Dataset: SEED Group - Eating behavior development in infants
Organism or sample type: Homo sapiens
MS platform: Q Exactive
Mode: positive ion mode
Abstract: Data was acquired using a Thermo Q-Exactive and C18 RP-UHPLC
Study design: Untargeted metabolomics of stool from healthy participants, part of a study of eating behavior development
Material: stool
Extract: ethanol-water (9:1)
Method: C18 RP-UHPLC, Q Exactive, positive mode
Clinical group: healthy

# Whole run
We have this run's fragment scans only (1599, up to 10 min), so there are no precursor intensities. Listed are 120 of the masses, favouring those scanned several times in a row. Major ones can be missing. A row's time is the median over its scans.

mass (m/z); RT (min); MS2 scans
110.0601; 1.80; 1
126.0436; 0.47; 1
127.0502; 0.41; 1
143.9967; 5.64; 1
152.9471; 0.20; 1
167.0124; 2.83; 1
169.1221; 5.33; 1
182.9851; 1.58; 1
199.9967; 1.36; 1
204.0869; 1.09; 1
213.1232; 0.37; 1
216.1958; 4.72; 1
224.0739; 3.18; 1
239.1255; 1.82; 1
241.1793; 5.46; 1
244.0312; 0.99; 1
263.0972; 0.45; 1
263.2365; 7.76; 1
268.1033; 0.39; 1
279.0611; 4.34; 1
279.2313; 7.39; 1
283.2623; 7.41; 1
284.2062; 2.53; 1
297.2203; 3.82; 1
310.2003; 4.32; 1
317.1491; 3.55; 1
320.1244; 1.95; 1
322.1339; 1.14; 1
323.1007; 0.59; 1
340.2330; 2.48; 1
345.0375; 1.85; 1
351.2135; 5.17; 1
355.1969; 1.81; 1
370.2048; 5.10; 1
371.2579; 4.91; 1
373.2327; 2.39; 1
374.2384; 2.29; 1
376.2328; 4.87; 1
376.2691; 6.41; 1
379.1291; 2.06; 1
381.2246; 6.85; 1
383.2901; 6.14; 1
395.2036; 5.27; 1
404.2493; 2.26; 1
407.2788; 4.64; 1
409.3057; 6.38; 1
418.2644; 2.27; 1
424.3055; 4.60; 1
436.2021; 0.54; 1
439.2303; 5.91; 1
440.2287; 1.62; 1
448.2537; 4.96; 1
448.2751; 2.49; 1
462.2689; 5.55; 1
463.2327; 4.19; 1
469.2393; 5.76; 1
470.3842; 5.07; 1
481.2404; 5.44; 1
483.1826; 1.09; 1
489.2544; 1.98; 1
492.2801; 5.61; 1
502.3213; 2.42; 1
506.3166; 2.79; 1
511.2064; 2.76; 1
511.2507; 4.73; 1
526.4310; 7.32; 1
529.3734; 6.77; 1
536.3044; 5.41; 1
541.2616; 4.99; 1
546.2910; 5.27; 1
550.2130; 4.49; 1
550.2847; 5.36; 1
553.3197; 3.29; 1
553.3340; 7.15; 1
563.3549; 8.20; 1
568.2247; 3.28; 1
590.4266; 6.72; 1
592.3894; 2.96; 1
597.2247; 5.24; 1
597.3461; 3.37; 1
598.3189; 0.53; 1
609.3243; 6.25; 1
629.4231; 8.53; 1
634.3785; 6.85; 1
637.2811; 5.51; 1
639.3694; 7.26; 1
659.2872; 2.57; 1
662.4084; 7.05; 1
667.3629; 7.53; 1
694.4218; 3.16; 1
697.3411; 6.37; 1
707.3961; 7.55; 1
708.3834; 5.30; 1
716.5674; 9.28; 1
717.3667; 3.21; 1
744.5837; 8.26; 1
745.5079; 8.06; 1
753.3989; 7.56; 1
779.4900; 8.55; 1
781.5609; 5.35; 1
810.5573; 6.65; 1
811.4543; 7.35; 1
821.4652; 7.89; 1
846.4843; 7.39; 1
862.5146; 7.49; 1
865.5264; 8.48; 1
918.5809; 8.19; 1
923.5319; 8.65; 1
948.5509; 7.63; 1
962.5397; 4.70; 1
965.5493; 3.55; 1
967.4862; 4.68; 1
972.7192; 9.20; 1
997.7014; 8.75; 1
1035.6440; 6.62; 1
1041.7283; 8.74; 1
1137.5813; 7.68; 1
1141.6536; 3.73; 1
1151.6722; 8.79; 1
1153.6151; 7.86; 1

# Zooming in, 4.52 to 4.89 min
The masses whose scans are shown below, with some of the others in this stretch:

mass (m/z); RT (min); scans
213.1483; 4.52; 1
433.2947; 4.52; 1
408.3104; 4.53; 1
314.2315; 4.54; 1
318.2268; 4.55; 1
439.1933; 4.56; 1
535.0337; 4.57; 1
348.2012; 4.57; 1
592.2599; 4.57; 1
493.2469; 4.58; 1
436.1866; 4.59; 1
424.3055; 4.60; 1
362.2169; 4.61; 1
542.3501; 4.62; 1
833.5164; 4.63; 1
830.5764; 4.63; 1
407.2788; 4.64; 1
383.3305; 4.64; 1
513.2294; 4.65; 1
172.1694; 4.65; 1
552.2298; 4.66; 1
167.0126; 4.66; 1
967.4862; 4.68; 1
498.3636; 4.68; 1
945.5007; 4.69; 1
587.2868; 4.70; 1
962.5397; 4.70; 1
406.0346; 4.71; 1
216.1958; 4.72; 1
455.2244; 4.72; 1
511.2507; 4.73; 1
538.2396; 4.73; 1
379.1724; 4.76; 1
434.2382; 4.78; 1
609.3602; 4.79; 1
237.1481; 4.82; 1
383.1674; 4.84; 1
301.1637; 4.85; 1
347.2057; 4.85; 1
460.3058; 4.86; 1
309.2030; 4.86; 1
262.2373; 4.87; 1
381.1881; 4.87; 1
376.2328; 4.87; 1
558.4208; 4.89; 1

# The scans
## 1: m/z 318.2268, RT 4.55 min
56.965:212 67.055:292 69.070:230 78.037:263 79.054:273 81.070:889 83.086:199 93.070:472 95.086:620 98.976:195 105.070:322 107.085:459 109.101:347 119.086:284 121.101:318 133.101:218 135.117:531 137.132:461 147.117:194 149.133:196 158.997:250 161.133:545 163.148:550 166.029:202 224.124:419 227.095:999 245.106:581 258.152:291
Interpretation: Likely formula C16H28O5 ([M+NH4]+, ion C16H32NO5+). A better scan would help confirm this. Confidence 0.91.
Peaks: 163.148 C12H19+ | 161.133 C12H17+ | 149.133 C11H17+ | 147.117 C11H15+ | 137.132 C10H17+ | 135.117 C10H15+ | 119.086 C9H11+ | 109.101 C8H13+ | 107.085 C8H11+ | 105.070 C8H9+ | 95.086 C7H11+ | 93.070 C7H9+ | 83.086 C6H11+ | 81.070 C6H9+ | 79.054 C6H7+ | 69.070 C5H9+ | 67.055 C5H7+

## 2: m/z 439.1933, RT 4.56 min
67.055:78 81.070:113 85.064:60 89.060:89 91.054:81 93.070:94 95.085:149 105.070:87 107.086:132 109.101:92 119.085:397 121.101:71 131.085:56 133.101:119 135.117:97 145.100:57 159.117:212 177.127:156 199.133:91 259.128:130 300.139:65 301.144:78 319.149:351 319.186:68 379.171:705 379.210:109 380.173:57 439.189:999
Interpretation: Fragments with one fitting formula: 159.117 C12H15+, 135.117 C10H15+, 131.085 C10H11+, 119.085 C9H11+, 109.101 C8H13+, 107.086 C8H11+, 105.070 C8H9+, 95.085 C7H11+, 93.070 C7H9+, 91.054 C7H7+, 89.060 C4H9O2+, 81.070 C6H9+, 67.055 C5H7+. Candidate ion formulas, none certain: C26H31O4S+, score 0.30; C17H31N2O11+, score 0.13. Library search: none.

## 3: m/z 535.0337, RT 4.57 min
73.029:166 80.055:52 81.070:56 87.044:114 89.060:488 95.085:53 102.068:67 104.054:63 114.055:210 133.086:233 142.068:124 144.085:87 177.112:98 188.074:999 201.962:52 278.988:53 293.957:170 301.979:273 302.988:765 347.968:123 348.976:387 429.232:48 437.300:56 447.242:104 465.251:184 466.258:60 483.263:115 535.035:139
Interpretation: Fragments with one fitting formula: 114.055 C5H8NO2+, 95.085 C7H11+, 89.060 C4H9O2+, 87.044 C4H7O2+, 81.070 C6H9+, 73.029 C3H5O2+. Often a marker: 89.060 (polyethylene glycol unit); isomers are possible. No formula scored well. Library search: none.

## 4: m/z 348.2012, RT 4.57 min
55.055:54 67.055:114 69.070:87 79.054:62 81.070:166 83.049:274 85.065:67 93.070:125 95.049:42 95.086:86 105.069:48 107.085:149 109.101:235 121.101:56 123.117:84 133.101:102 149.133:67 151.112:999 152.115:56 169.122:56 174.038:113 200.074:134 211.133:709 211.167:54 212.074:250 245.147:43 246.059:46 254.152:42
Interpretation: Best ion formula, uncertain: C16H30NO7+. Confidence 0.84.
Peaks: 211.133 C12H19O3+ | 169.122 C10H17O2+ | 151.112 C10H15O+ | 149.133 C11H17+ | 123.117 C9H15+ | 109.101 C8H13+ | 107.085 C8H11+ | 105.069 C8H9+ | 95.086 C7H11+ | 95.049 C6H7O+ | 93.070 C7H9+ | 85.065 C5H9O+ | 83.049 C5H7O+ | 81.070 C6H9+ | 79.054 C6H7+ | 69.070 C5H9+ | 67.055 C5H7+ | 55.055 C4H7+
Chance of each structure for C16H26O7 [M+NH4]+: Picrocrocin, CC1=C(C=O)C(C)(C)CC(OC2OC(CO)C(O)C(O)C2O)C1 (25%) | Schizonepetoside C, CC(COC1OC(CO)C(O)C(O)C1O)=C1CCC(C)CC1=O (10%) | Iridodial glucoside, CC1=COC(OC2OC(CO)C(O)C(O)C2O)C2C(C)CCC12 (5%) | not listed (60%)

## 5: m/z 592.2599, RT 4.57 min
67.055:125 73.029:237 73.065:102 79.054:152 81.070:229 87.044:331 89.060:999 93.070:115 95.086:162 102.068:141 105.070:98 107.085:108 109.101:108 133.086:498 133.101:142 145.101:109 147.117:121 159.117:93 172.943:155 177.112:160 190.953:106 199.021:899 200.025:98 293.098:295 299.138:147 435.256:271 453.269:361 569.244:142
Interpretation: Best ion formula, uncertain: C26H42NO14+. Confidence 0.53.
Peaks: 177.112 C8H17O4+ | 159.117 C12H15+ | 147.117 C11H15+ | 145.101 C11H13+ | 109.101 C8H13+ | 107.085 C8H11+ | 105.070 C8H9+ | 95.086 C7H11+ | 93.070 C7H9+ | 89.060 C4H9O2+ | 87.044 C4H7O2+ | 81.070 C6H9+ | 79.054 C6H7+ | 73.065 C4H9O+ | 73.029 C3H5O2+ | 67.055 C5H7+

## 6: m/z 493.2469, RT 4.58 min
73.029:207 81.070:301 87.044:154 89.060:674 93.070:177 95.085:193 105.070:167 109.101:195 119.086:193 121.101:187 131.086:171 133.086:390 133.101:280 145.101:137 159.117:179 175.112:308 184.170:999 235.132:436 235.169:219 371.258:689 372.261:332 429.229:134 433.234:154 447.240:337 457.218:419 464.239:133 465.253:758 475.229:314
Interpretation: Precursor loses CO to 465.253, CH2O2 to 447.240. Fragments with one fitting formula: 159.117 C12H15+, 145.101 C11H13+, 131.086 C10H11+, 119.086 C9H11+, 109.101 C8H13+, 105.070 C8H9+, 95.085 C7H11+, 93.070 C7H9+, 89.060 C4H9O2+, 87.044 C4H7O2+, 81.070 C6H9+, 73.029 C3H5O2+. Often a marker: 89.060 (polyethylene glycol unit); isomers are possible. No formula scored well. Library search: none.

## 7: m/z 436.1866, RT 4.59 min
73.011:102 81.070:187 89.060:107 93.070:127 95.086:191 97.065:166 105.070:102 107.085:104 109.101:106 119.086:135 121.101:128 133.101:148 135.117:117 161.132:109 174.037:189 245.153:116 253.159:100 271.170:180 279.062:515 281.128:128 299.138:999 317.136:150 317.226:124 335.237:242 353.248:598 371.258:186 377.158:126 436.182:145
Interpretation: Likely formula C24H25N3O5 ([M+H]+, ion C24H26N3O5+). A better scan would help confirm this. Confidence 0.82.
Peaks: 436.182 C24H26N3O5+ precursor | 317.136 C16H19N3O4+• | 299.138 C17H19N2O3+ | 281.128 C17H17N2O2+ | 271.170 C18H23O2+ | 253.159 C18H21O+ | 245.153 C16H21O2+ | 161.132 C12H17+ | 135.117 C10H15+ | 119.086 C9H11+ | 109.101 C8H13+ | 107.085 C8H11+ | 105.070 C8H9+ | 97.065 C6H9O+ | 95.086 C7H11+ | 93.070 C7H9+ | 81.070 C6H9+

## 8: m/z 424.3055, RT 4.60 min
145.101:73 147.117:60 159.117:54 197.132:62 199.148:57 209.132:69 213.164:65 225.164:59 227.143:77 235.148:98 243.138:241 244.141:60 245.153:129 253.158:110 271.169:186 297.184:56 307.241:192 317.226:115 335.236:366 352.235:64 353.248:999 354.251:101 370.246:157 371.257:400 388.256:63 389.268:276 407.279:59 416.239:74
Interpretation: [M+NH4]+ of C24H38O5; best candidate, uncertain: 7-Ketodeoxycholic acid, CC(CCC(=O)O)C1CCC2C3C(=O)CC4CC(O)CCC4(C)C3CC(O)C12C. Confidence 0.65.
Peaks: 407.279 C24H39O5+ | 389.268 C24H37O4+ | 371.257 C24H35O3+ | 353.248 C24H33O2+ | 335.236 C24H31O+ | 307.241 C23H31+ | 227.143 C16H19O+ | 225.164 C17H21+ | 213.164 C16H21+ | 209.132 C16H17+ | 199.148 C15H19+ | 197.132 C15H17+ | 159.117 C12H15+ | 147.117 C11H15+ | 145.101 C11H13+
Chance of each structure for C24H38O5 [M+NH4]+: 7-Ketodeoxycholic acid, CC(CCC(=O)O)C1CCC2C3C(=O)CC4CC(O)CCC4(C)C3CC(O)C12C (65%) | not listed (35%)

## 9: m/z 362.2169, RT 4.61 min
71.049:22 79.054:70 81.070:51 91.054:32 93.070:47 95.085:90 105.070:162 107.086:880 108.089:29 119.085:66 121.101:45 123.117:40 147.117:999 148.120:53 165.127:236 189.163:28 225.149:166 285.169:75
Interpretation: Level 3: related to the [M+NH4]+ ion of 2-(hydroxymethyl)-6-[4-(hydroxymethyl)-1-propan-2-ylcyclohex-3-en-1-yl]oxyoxane-3,4,5-triol, CC(C)C1(OC2OC(CO)C(O)C(O)C2O)CC=C(CO)CC1, with +C (+12.0000 Da). So [M+NH4]+ of C17H28O7. The link is tentative.
Peaks: 165.127 C11H17O+ | 147.117 C11H15+ | 123.117 C9H15+ | 119.085 C9H11+ | 107.086 C8H11+ | 105.070 C8H9+ | 95.085 C7H11+ | 93.070 C7H9+ | 91.054 C7H7+ | 81.070 C6H9+ | 79.054 C6H7+

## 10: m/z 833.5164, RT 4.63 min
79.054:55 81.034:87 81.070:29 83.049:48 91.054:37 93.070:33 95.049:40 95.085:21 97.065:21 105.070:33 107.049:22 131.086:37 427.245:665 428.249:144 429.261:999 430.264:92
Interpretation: Fragments with one fitting formula: 81.034 C5H5O+, 79.054 C6H7+. No formula scored well. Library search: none.

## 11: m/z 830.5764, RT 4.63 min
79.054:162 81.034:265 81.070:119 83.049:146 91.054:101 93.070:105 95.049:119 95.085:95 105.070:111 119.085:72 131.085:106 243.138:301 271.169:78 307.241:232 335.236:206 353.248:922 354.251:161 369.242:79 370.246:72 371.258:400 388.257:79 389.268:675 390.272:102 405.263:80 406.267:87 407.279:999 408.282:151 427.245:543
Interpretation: Elutes with scan 8, and the two masses fit one molecule, C24H38O5, as [M+NH4]+ there and [2M+NH4]+ here. Going by this scan only: [2M+NH4]+ of C24H38O5; best candidate, uncertain: 3-alpha-7-beta-12-keto, CC(CCC(=O)O)C1CCC2C3C(O)CC4CC(O)CCC4(C)C3CC(=O)C12C. Confidence 0.67. Likely class: Steroids and steroid derivatives. Another ion of the same compound would help confirm this.
Peaks: 407.279 C24H39O5+ | 405.263 C24H37O5+ | 389.268 C24H37O4+ | 371.258 C24H35O3+ | 369.242 C24H33O3+ | 353.248 C24H33O2+ | 335.236 C24H31O+ | 307.241 C23H31+ | 271.169 C18H23O2+ | 243.138 C16H19O2+ | 131.085 C10H11+ | 119.085 C9H11+ | 105.070 C8H9+ | 95.085 C7H11+ | 95.049 C6H7O+ | 93.070 C7H9+ | 91.054 C7H7+ | 83.049 C5H7O+ | 81.070 C6H9+ | 81.034 C5H5O+ | 79.054 C6H7+

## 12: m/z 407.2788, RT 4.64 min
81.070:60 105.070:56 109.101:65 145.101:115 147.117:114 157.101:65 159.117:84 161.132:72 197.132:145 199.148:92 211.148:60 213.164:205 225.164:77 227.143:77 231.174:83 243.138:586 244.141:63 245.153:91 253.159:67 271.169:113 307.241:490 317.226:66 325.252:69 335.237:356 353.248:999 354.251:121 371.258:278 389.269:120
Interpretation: Elutes with scan 8, and the two masses fit one molecule, C24H38O5, as [M+NH4]+ there and [M+H]+ here. Without that clue: Neutral formula C24H38O5 ([M+H]+); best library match 3-alpha-7-beta-12-keto, SMILES CC(CCC(=O)O)C1CCC2C3C(O)CC4CC(O)CCC4(C)C3CC(=O)C12C.
Peaks: 389.269 C24H37O4+ | 371.258 C24H35O3+ | 353.248 C24H33O2+ | 335.237 C24H31O+ | 325.252 C23H33O+ | 317.226 C24H29+ | 307.241 C23H31+ | 245.153 C16H21O2+ | 231.174 C16H23O+ | 213.164 C16H21+ | 211.148 C16H19+ | 199.148 C15H19+ | 197.132 C15H17+ | 161.132 C12H17+ | 159.117 C12H15+ | 157.101 C12H13+ | 147.117 C11H15+ | 145.101 C11H13+ | 109.101 C8H13+ | 105.070 C8H9+ | 81.070 C6H9+

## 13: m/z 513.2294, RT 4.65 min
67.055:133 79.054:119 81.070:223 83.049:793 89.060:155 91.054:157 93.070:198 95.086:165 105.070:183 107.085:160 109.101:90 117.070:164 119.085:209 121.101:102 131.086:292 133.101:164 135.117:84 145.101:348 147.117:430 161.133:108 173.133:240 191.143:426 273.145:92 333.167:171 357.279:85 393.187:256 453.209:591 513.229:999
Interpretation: Likely formula C23H38O11 ([M+Na]+, ion C23H38NaO11+). Another ion of the same compound would help confirm this. Confidence 0.75.
Peaks: 513.229 C23H38NaO11+ precursor | 453.209 C21H34NaO9+ | 393.187 C19H30NaO7+ | 333.167 C17H26NaO5+ | 273.145 C15H22NaO3+ | 191.143 C13H19O+ | 173.133 C13H17+ | 161.133 C12H17+ | 147.117 C11H15+ | 145.101 C11H13+ | 135.117 C10H15+ | 131.086 C10H11+ | 119.085 C9H11+ | 117.070 C9H9+ | 109.101 C8H13+ | 107.085 C8H11+ | 105.070 C8H9+ | 95.086 C7H11+ | 93.070 C7H9+ | 91.054 C7H7+ | 89.060 C4H9O2+ | 83.049 C5H7O+ | 81.070 C6H9+ | 79.054 C6H7+ | 67.055 C5H7+

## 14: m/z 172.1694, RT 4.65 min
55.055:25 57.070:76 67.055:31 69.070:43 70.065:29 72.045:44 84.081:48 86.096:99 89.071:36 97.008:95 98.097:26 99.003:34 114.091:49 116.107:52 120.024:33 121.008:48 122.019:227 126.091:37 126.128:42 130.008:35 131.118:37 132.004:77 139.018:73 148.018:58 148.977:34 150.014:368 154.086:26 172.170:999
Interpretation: Likely formula C10H21NO ([M+H]+, ion C10H22NO+).

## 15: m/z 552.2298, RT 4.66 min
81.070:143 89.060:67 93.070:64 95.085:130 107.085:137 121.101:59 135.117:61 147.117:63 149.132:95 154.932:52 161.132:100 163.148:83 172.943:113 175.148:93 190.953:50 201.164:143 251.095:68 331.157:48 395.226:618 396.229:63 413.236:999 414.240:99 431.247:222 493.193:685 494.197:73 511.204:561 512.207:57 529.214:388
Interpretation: Fragments with one fitting formula: 163.148 C12H19+, 161.132 C12H17+, 149.132 C11H17+, 147.117 C11H15+, 135.117 C10H15+, 107.085 C8H11+, 95.085 C7H11+, 93.070 C7H9+, 89.060 C4H9O2+, 81.070 C6H9+. No formula scored well. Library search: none.

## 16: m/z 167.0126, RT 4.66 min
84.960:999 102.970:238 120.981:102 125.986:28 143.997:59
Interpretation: Likely inorganic or metal-containing ion. Confidence 0.80.

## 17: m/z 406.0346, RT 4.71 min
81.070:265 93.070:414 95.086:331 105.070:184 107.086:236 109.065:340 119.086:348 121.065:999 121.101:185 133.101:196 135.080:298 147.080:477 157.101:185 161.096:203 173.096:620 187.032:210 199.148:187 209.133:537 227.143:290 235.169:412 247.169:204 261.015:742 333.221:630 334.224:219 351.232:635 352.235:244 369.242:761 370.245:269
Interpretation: Fragments with one fitting formula: 157.101 C12H13+, 135.080 C9H11O+, 121.065 C8H9O+, 119.086 C9H11+, 109.065 C7H9O+, 107.086 C8H11+, 105.070 C8H9+, 95.086 C7H11+, 93.070 C7H9+, 81.070 C6H9+. No formula scored well. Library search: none.

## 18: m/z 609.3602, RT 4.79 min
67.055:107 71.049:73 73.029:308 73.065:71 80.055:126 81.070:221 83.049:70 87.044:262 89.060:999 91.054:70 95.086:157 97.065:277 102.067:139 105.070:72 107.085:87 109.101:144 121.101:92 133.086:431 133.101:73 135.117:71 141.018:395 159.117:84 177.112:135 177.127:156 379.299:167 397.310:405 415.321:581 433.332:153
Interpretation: Ion formula C33H53O10+; adduct and structure open. Confidence 0.95. Likely class: Steroids and steroid derivatives.
Peaks: 433.332 C27H45O4+ | 415.321 C27H43O3+ | 397.310 C27H41O2+ | 379.299 C27H39O+ | 177.127 C12H17O+ | 177.112 C8H17O4+ | 159.117 C12H15+ | 141.018 C6H5O4+ | 135.117 C10H15+ | 109.101 C8H13+ | 107.085 C8H11+ | 105.070 C8H9+ | 97.065 C6H9O+ | 95.086 C7H11+ | 91.054 C7H7+ | 89.060 C4H9O2+ | 87.044 C4H7O2+ | 83.049 C5H7O+ | 81.070 C6H9+ | 73.065 C4H9O+ | 73.029 C3H5O2+ | 71.049 C4H7O+ | 67.055 C5H7+

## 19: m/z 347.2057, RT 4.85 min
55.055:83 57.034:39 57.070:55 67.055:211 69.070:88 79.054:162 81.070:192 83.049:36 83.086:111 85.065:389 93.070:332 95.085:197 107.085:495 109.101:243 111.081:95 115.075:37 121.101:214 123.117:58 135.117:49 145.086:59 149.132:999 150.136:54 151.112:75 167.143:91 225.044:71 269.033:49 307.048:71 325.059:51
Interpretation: Level 3: related to the [M+H]+ ion of Linarionoside B, CC1=C(CCC(C)OC2OC(CO)C(O)C(O)C2O)C(C)(C)CC(O)C1, with -C2H4 (-28.0313 Da). Ion C17H31O7+, neutral C17H30O7. The scaffold is a hypothesis.
Peaks: 167.143 C11H19O+ | 149.132 C11H17+ | 135.117 C10H15+ | 123.117 C9H15+ | 111.081 C7H11O+ | 109.101 C8H13+ | 107.085 C8H11+ | 95.085 C7H11+ | 93.070 C7H9+ | 85.065 C5H9O+ | 83.086 C6H11+ | 83.049 C5H7O+ | 81.070 C6H9+ | 79.054 C6H7+ | 69.070 C5H9+ | 67.055 C5H7+ | 57.034 C3H5O+ | 55.055 C4H7+

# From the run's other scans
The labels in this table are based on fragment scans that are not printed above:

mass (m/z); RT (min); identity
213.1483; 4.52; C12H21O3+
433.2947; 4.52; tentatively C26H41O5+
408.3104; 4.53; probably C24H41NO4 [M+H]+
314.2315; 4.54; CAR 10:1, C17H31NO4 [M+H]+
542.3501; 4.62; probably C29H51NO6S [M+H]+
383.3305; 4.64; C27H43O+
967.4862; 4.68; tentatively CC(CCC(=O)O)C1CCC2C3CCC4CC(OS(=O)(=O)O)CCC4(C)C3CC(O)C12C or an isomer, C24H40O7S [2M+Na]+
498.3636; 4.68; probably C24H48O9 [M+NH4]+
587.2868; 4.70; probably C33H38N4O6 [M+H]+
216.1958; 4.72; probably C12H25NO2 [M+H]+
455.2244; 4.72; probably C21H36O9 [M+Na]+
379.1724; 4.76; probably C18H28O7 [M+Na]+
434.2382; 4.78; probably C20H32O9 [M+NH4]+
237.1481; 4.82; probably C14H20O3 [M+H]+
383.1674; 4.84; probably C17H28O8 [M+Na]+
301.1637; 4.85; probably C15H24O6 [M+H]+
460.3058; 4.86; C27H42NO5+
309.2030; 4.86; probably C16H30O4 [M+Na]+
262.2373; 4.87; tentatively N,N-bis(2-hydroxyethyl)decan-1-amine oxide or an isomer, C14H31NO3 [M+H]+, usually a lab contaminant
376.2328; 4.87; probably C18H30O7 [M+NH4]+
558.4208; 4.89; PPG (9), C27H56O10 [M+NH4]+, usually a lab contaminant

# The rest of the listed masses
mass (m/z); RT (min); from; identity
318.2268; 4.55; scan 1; probably C16H28O5 [M+NH4]+
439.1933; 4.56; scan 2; no label
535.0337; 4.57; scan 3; no label
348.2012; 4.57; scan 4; tentatively C16H30NO7+
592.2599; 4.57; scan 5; tentatively C26H42NO14+
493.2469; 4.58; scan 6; no label
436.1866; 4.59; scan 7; probably C24H25N3O5 [M+H]+
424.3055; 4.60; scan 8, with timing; tentatively 7-Ketodeoxycholic acid, C24H38O5 [M+NH4]+, though it may just be [M+NH4]+ of the molecule that gives 407.2788 (putatively 3-alpha-7-beta-12-keto)
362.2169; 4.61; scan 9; probably C17H28O7 [M+NH4]+
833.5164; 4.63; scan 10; no label
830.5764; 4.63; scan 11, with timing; probably [2M+NH4]+ of the molecule that gives 407.2788 (putatively 3-alpha-7-beta-12-keto)
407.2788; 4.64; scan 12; putatively 3-alpha-7-beta-12-keto, C24H38O5 [M+H]+
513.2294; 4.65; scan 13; probably C23H38O11 [M+Na]+
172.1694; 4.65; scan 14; probably C10H21NO [M+H]+
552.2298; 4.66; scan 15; no label
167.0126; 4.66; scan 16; probably an inorganic or metal-containing ion
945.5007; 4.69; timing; probably [2M+H]+ of the molecule that gives 967.4862 (C24H40O7S)
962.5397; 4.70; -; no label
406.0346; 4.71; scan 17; no label
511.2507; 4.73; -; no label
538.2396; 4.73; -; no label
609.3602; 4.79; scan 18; C33H53O10+
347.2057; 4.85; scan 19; probably C17H30O7 [M+H]+
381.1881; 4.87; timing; probably [M+Na]+ of the molecule that gives 376.2328 (C18H30O7)

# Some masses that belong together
- At 4.64 min, 2 masses probably come from one molecule, putatively 3-alpha-7-beta-12-keto (C24H38O5): 407.2788 [M+H]+ and 830.5764 [2M+NH4]+.
- At 4.68 min, 2 masses probably come from one molecule, tentatively CC(CCC(=O)O)C1CCC2C3CCC4CC(OS(=O)(=O)O)CCC4(C)C3CC(O)C12C or an isomer (C24H40O7S): 967.4862 [2M+Na]+ and 945.5007 [2M+H]+.
- At 4.87 min, 2 masses probably come from one molecule, C18H30O7: 376.2328 [M+NH4]+ and 381.1881 [M+Na]+.